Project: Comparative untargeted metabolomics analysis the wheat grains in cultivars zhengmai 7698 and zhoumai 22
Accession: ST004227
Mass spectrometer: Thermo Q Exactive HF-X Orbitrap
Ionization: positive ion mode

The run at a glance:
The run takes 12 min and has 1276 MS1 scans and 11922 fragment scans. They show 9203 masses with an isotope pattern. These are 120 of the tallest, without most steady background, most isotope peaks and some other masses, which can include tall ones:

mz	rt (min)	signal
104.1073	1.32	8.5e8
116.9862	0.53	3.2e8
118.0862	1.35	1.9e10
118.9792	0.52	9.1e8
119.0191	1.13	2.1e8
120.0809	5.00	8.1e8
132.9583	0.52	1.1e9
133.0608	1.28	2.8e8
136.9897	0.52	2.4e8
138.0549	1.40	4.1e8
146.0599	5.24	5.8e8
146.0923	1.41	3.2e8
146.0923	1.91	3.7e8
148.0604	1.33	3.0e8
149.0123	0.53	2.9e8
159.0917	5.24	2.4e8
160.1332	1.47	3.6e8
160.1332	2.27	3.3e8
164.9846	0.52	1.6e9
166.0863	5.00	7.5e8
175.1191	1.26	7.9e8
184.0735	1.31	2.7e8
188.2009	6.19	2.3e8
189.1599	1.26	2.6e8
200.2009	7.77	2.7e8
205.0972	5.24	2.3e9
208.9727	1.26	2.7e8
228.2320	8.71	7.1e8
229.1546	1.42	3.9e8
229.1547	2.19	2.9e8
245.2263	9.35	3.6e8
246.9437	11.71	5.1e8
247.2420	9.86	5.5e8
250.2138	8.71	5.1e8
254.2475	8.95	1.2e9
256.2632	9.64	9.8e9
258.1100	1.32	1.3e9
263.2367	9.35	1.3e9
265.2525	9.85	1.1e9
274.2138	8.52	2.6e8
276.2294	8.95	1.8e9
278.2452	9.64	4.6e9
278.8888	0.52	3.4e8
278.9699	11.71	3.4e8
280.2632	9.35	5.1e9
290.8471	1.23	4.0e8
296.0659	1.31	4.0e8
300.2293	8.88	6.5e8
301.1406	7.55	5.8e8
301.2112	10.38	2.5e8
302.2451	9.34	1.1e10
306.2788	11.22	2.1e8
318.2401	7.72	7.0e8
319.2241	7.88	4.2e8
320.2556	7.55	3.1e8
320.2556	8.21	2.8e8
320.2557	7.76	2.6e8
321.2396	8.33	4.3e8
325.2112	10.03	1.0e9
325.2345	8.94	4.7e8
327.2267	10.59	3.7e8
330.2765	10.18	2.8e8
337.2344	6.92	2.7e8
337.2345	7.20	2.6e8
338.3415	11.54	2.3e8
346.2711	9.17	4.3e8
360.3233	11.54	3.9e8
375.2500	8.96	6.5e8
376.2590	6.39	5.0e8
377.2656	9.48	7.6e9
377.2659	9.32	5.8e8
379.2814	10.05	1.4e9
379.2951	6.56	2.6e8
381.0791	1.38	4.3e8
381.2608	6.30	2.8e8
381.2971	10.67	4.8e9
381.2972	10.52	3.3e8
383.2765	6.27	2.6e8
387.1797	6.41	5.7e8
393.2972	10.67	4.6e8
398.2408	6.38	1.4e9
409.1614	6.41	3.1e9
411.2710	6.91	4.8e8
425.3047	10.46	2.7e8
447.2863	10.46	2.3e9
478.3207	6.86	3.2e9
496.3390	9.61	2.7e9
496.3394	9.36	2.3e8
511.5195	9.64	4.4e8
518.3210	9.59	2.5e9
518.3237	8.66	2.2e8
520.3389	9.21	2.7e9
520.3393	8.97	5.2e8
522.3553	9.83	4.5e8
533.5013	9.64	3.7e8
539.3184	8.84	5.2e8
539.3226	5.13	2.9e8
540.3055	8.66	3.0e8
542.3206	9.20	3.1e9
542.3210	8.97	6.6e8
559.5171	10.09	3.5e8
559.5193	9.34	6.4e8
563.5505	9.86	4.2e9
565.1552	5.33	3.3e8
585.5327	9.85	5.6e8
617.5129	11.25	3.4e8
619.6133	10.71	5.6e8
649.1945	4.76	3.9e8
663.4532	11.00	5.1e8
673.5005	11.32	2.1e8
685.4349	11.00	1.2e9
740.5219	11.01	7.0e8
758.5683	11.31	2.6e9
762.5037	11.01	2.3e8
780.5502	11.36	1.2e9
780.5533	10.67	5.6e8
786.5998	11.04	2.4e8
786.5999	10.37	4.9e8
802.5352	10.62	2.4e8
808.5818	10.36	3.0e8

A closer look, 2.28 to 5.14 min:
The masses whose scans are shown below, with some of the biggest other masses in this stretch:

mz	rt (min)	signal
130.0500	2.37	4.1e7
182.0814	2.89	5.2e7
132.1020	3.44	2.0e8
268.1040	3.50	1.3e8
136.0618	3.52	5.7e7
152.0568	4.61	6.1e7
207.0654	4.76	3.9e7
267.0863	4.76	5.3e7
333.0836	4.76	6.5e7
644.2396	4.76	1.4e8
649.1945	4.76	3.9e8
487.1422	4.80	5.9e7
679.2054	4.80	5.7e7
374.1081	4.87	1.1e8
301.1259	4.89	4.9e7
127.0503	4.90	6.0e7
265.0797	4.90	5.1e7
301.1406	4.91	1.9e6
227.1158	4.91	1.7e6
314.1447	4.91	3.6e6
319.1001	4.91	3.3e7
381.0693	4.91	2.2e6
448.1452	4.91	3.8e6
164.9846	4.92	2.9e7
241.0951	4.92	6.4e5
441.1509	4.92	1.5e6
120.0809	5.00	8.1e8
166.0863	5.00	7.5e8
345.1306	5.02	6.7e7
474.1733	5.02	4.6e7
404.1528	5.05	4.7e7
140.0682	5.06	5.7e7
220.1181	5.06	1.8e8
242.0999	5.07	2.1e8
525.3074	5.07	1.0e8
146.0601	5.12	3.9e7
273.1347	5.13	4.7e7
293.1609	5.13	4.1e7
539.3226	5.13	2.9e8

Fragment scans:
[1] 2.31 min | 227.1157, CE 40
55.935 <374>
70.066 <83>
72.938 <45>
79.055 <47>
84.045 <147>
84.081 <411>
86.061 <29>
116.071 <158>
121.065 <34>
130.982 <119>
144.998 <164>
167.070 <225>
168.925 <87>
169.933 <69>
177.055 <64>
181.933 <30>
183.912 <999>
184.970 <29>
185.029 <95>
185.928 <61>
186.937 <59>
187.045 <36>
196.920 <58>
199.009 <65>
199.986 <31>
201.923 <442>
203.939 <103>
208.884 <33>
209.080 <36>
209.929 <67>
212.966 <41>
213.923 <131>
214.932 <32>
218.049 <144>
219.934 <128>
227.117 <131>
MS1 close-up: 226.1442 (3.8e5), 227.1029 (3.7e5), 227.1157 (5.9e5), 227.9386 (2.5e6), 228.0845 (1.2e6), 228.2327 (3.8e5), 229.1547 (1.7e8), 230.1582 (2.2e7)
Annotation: Ion formula C12H16N2NaO+; adduct and structure open. This ion alone may not settle the call. Much of the strong signal is not assigned to this ion. The spectrum may be mixed.

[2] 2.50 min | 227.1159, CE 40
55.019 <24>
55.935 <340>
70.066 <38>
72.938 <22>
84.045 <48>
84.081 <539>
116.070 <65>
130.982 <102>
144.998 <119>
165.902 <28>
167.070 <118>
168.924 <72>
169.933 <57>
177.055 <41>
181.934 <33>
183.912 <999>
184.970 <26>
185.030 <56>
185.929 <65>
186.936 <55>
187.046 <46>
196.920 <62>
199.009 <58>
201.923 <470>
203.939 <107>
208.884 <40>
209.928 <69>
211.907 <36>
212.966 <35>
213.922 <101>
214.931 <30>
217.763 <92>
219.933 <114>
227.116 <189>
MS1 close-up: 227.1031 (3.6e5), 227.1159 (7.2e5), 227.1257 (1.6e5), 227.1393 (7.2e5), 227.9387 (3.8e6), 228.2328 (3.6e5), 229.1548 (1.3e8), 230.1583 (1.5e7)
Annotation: Ion formula C12H16N2NaO+; adduct and structure open. This ion alone may not settle the call. Much of the strong signal is not assigned to this ion. The spectrum may be mixed.

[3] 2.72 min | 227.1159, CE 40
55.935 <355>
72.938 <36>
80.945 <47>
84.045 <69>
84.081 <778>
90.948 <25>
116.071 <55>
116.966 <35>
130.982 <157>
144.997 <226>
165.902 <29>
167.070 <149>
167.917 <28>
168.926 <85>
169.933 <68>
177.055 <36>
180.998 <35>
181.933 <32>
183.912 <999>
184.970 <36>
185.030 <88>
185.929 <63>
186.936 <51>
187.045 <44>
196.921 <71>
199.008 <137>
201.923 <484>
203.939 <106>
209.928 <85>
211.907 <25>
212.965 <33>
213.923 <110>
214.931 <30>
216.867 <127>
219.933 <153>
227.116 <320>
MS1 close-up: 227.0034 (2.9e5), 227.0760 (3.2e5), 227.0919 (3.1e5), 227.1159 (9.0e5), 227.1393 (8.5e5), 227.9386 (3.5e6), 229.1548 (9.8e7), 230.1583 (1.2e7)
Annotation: Ion formula C12H16N2NaO+; adduct and structure open. This ion alone may not settle the call. Much of the strong signal is not assigned to this ion. The spectrum may be mixed.

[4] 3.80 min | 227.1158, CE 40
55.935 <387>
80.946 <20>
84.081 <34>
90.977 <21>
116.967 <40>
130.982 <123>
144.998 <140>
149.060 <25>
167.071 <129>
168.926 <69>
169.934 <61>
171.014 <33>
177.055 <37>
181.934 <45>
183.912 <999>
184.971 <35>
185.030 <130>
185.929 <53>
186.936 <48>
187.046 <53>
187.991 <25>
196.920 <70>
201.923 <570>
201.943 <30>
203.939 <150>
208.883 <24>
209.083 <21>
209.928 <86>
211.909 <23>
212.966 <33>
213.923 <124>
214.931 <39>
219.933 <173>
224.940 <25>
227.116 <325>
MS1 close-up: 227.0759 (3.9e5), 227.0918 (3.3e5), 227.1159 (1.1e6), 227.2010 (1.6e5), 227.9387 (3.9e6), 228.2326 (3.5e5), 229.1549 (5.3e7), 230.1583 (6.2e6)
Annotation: Likely inorganic or metal-containing ion. (p = 0.80) The spectrum may be mixed.

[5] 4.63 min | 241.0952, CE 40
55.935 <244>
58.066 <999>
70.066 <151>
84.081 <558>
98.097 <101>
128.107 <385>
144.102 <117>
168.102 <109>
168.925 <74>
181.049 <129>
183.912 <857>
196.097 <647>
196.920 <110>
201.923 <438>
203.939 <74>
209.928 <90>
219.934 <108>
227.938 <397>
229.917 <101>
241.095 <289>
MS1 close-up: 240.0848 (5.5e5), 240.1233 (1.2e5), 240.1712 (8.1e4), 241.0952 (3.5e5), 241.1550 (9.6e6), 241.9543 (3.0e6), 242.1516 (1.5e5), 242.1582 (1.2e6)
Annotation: Ion formula probably C9H18KN2O3+. This ion alone may not settle the call. (p = 0.53) The spectrum may be mixed.
Assigned peaks: 241.095 C9H18KN2O3+ precursor | 168.102 C9H14NO2+ | 144.102 C7H14NO2+ loss of C2H4KNO | 128.107 C7H14NO+ loss of C2H4KNO2 | 98.097 C6H12N+ loss of C3H6KNO3 | 84.081 C5H10N+ loss of C4H8KNO3 | 70.066 C4H8N+ loss of C5H10KNO3 | 58.066 C3H8N+ loss of C6H10KNO3

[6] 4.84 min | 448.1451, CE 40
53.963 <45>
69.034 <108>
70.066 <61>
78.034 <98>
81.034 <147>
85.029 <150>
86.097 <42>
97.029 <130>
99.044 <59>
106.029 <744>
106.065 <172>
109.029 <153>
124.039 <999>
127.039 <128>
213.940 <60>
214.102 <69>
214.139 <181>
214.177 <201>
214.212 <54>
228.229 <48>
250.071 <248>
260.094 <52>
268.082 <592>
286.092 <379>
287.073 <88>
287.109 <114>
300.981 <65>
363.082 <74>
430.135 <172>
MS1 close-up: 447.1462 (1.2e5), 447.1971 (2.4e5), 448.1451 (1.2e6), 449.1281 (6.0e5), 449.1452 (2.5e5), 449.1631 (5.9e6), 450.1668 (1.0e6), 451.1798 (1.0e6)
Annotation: C18H26NO12+; most likely C18H25NO12 as [M+H]+. No structure assigned. (p = 0.97).
Assigned peaks: 430.135 C18H24NO11+ loss of H2O | 268.082 C12H14NO6+ loss of C6H12O6 | 250.071 C12H12NO5+ loss of C6H14O7 | 127.039 C6H7O3+ | 124.039 C6H6NO2+ | 109.029 C6H5O2+ | 106.065 C7H8N+ | 106.029 C6H4NO+ | 99.044 C5H7O2+ | 97.029 C5H5O2+ | 86.097 C5H12N+ | 85.029 C4H5O2+ | 81.034 C5H5O+ | 78.034 C5H4N+ | 70.066 C4H8N+ | 69.034 C4H5O+

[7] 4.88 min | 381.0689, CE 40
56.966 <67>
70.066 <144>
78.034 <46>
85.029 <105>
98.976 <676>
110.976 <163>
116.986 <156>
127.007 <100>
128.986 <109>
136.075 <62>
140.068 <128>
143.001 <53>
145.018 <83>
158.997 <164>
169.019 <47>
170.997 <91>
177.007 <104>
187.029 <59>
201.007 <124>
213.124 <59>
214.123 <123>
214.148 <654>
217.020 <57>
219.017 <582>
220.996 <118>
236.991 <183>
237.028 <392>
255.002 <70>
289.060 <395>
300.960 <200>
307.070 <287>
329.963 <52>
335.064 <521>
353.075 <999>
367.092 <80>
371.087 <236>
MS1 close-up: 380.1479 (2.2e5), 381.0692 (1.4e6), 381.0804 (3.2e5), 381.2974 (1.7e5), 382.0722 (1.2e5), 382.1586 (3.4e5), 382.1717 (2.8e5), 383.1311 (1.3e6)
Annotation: Neutral losses: CO to 353.075, CH2O2 to 335.064, C2H2O3 to 307.070, C6H10O5 to 219.017. Small ions: 85.029 C4H5O2+, 70.066 C4H8N+. No formula scored well. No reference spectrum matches.

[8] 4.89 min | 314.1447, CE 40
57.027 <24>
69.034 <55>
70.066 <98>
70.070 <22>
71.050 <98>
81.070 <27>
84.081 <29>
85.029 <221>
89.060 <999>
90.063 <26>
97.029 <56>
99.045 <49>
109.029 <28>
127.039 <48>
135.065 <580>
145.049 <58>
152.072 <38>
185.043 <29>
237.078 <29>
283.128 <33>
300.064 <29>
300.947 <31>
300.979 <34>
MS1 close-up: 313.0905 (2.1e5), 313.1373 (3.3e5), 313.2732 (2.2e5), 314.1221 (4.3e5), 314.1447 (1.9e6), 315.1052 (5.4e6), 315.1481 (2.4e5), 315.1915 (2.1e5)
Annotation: C11H24NO9+; most likely C11H20O9 as [M+NH4]+. No structure assigned. (p = 0.98).
Assigned peaks: 145.049 C6H9O4+ | 135.065 C5H11O4+ loss of C6H13NO5 | 127.039 C6H7O3+ | 99.045 C5H7O2+ | 97.029 C5H5O2+ | 89.060 C4H9O2+ | 85.029 C4H5O2+ | 71.050 C4H7O+ | 69.034 C4H5O+

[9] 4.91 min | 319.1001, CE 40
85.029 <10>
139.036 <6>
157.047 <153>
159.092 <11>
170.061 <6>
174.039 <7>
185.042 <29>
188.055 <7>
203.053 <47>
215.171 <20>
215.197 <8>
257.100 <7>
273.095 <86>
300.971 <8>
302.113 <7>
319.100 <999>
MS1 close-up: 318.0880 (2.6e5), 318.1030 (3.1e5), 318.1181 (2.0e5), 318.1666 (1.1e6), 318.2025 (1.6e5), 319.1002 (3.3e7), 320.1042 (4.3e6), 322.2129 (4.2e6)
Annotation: Comes out with scan 8, and the two masses fit one molecule, C11H20O9, as [M+NH4]+ there and [M+Na]+ here. The ion is then C11H20NaO9+.
Assigned peaks: 319.100 C11H20NaO9+ precursor | 273.095 C10H18NaO7+ loss of CH2O2 | 257.100 C10H18NaO6+ loss of CH2O3 | 203.053 C6H12NaO6+ loss of C5H8O3 | 185.042 C6H10NaO5+ loss of C5H10O4 | 157.047 C5H10NaO4+ loss of C6H10O5 | 139.036 C5H8NaO3+ loss of C6H12O6 | 85.029 C4H5O2+

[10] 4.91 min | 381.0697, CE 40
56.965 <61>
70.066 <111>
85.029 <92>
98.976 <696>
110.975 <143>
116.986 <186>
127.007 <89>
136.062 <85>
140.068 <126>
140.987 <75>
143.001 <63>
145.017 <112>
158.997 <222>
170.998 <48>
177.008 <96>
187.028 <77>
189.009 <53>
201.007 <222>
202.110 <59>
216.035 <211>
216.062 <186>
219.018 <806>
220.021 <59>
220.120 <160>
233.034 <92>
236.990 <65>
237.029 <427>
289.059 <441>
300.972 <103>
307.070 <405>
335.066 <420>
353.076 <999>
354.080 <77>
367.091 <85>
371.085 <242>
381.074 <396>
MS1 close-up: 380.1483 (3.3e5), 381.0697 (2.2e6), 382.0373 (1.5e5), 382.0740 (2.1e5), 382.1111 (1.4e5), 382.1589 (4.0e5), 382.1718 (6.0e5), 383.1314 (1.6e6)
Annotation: Neutral losses: CO to 353.076, CH2O2 to 335.066, C2H2O3 to 307.070, C6H10O5 to 219.018. Small ions: 136.062 C5H6N5+, 85.029 C4H5O2+, 70.066 C4H8N+. No formula scored well. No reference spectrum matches.

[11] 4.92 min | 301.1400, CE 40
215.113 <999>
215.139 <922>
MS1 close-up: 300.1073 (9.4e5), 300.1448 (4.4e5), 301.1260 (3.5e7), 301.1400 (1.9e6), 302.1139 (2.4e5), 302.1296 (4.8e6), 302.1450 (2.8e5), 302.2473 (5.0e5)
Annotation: Ion formula probably C16H22NaO4+. This ion alone may not settle the call. The spectrum may be mixed.

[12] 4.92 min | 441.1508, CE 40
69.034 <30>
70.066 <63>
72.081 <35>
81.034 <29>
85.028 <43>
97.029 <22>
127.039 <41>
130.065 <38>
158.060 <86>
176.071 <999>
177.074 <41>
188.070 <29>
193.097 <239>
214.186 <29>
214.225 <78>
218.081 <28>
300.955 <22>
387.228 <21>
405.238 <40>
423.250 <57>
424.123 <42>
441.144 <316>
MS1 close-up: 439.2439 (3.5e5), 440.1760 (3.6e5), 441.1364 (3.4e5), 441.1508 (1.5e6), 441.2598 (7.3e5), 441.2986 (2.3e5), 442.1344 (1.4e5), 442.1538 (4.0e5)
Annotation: Tentative formulas, best first: C19H25N2O10+ 0.90. If right, neutral C19H24N2O10, [M+H]+. Assuming C19H25N2O10+: fragment formulas: 424.123 C19H22NO10+, 193.097 C10H13N2O2+, 176.071 C10H10NO2+, 158.060 C10H8NO+, 127.039 C6H7O3+, 85.028 C4H5O2+, 70.066 C4H8N+. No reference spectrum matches.

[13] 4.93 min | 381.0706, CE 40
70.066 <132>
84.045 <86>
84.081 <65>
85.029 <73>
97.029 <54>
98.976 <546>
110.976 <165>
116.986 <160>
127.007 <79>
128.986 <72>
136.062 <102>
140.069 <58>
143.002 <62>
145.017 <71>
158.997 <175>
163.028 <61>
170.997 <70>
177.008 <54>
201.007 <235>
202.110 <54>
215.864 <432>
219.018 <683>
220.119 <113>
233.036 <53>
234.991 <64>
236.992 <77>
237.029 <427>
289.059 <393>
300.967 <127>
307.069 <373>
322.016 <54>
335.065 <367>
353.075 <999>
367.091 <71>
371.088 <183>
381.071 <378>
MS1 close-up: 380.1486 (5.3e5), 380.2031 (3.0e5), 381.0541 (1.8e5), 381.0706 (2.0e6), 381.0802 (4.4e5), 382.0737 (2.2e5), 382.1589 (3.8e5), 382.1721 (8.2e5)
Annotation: Neutral losses: CH2O2 to 335.065, C6H10O5 to 219.018, C6H12O6 to 201.007. Small ions: 136.062 C5H6N5+, 97.029 C5H5O2+, 85.029 C4H5O2+, 84.081 C5H10N+, 84.045 C4H6NO+, 70.066 C4H8N+. No formula scored well. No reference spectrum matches.

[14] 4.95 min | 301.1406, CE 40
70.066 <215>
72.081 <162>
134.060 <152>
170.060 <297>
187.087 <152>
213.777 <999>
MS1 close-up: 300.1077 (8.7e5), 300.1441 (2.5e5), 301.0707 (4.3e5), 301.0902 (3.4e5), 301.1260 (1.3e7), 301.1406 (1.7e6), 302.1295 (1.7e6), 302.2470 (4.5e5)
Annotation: Small ions: 72.081 C4H10N+, 70.066 C4H8N+. Possible markers: 70.066 (proline immonium). No formula scored well. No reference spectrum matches. The spectrum may be mixed.

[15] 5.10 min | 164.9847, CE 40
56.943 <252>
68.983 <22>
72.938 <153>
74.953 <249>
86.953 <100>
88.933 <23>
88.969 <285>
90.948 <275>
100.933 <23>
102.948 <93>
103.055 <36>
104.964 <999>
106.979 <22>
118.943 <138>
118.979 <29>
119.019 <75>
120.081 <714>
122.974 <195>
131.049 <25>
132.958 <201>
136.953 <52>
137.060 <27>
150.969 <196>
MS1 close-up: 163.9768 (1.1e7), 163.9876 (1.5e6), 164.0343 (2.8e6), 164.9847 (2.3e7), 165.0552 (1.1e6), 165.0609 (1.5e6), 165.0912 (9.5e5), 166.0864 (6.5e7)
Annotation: Likely inorganic or metal-containing ion. (p = 0.80)

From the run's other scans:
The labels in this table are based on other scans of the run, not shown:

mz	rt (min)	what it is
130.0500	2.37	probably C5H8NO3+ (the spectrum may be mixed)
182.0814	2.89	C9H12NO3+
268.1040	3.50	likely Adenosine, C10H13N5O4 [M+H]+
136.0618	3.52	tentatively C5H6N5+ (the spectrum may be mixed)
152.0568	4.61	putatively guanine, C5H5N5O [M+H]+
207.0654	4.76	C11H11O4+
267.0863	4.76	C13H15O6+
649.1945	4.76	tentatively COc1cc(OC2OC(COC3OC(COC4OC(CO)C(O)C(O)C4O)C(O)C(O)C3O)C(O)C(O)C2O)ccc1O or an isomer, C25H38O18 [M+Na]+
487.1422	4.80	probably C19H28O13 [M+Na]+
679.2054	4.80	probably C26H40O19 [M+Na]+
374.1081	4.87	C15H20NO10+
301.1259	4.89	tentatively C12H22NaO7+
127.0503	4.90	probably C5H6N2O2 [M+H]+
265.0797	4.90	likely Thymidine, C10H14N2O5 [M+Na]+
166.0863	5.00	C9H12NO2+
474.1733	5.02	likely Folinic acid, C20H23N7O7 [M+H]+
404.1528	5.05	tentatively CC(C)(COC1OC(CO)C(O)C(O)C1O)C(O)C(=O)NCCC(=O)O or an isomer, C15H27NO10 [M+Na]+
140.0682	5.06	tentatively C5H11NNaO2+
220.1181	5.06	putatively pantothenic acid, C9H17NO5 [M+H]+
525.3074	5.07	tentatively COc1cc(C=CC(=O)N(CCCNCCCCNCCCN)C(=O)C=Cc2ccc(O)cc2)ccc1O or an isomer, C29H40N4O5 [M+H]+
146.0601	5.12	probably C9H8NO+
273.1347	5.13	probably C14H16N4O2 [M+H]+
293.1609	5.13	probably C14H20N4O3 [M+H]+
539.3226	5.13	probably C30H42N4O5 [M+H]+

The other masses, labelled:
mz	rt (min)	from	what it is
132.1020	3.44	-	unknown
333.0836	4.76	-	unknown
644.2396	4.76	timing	probably [M+NH4]+ of the molecule that gives 649.1945 (C25H38O18)
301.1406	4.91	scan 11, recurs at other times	tentatively C16H22NaO4+ (the spectrum may be mixed) (perhaps background, or a peak's tail)
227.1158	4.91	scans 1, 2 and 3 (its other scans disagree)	probably C12H16N2NaO+ (the spectrum may be mixed)
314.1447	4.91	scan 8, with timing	probably [M+NH4]+ of the molecule that gives 319.1001 (C11H20O9)
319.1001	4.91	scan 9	probably C11H20O9 [M+Na]+
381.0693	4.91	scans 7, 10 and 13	unknown
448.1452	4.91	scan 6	probably C18H25NO12 [M+H]+
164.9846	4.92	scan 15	probably an inorganic or metal-containing ion
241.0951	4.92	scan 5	tentatively C9H18KN2O3+ (the spectrum may be mixed)
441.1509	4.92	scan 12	unknown
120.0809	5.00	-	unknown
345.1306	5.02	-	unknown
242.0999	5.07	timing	probably [M+Na]+ of the molecule that gives 220.1181 (putatively pantothenic acid)

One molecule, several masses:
- At 4.76 min, 2 masses probably come from one molecule, tentatively COc1cc(OC2OC(COC3OC(COC4OC(CO)C(O)C(O)C4O)C(O)C(O)C3O)C(O)C(O)C2O)ccc1O or an isomer (C25H38O18): 649.1945 [M+Na]+ and 644.2396 [M+NH4]+.
- At 4.91 min, 2 masses probably come from one molecule, C11H20O9: 319.1001 [M+Na]+ and 314.1447 [M+NH4]+.
- At 5.06 min, 2 masses probably come from one molecule, putatively pantothenic acid (C9H17NO5): 220.1181 [M+H]+ and 242.0999 [M+Na]+.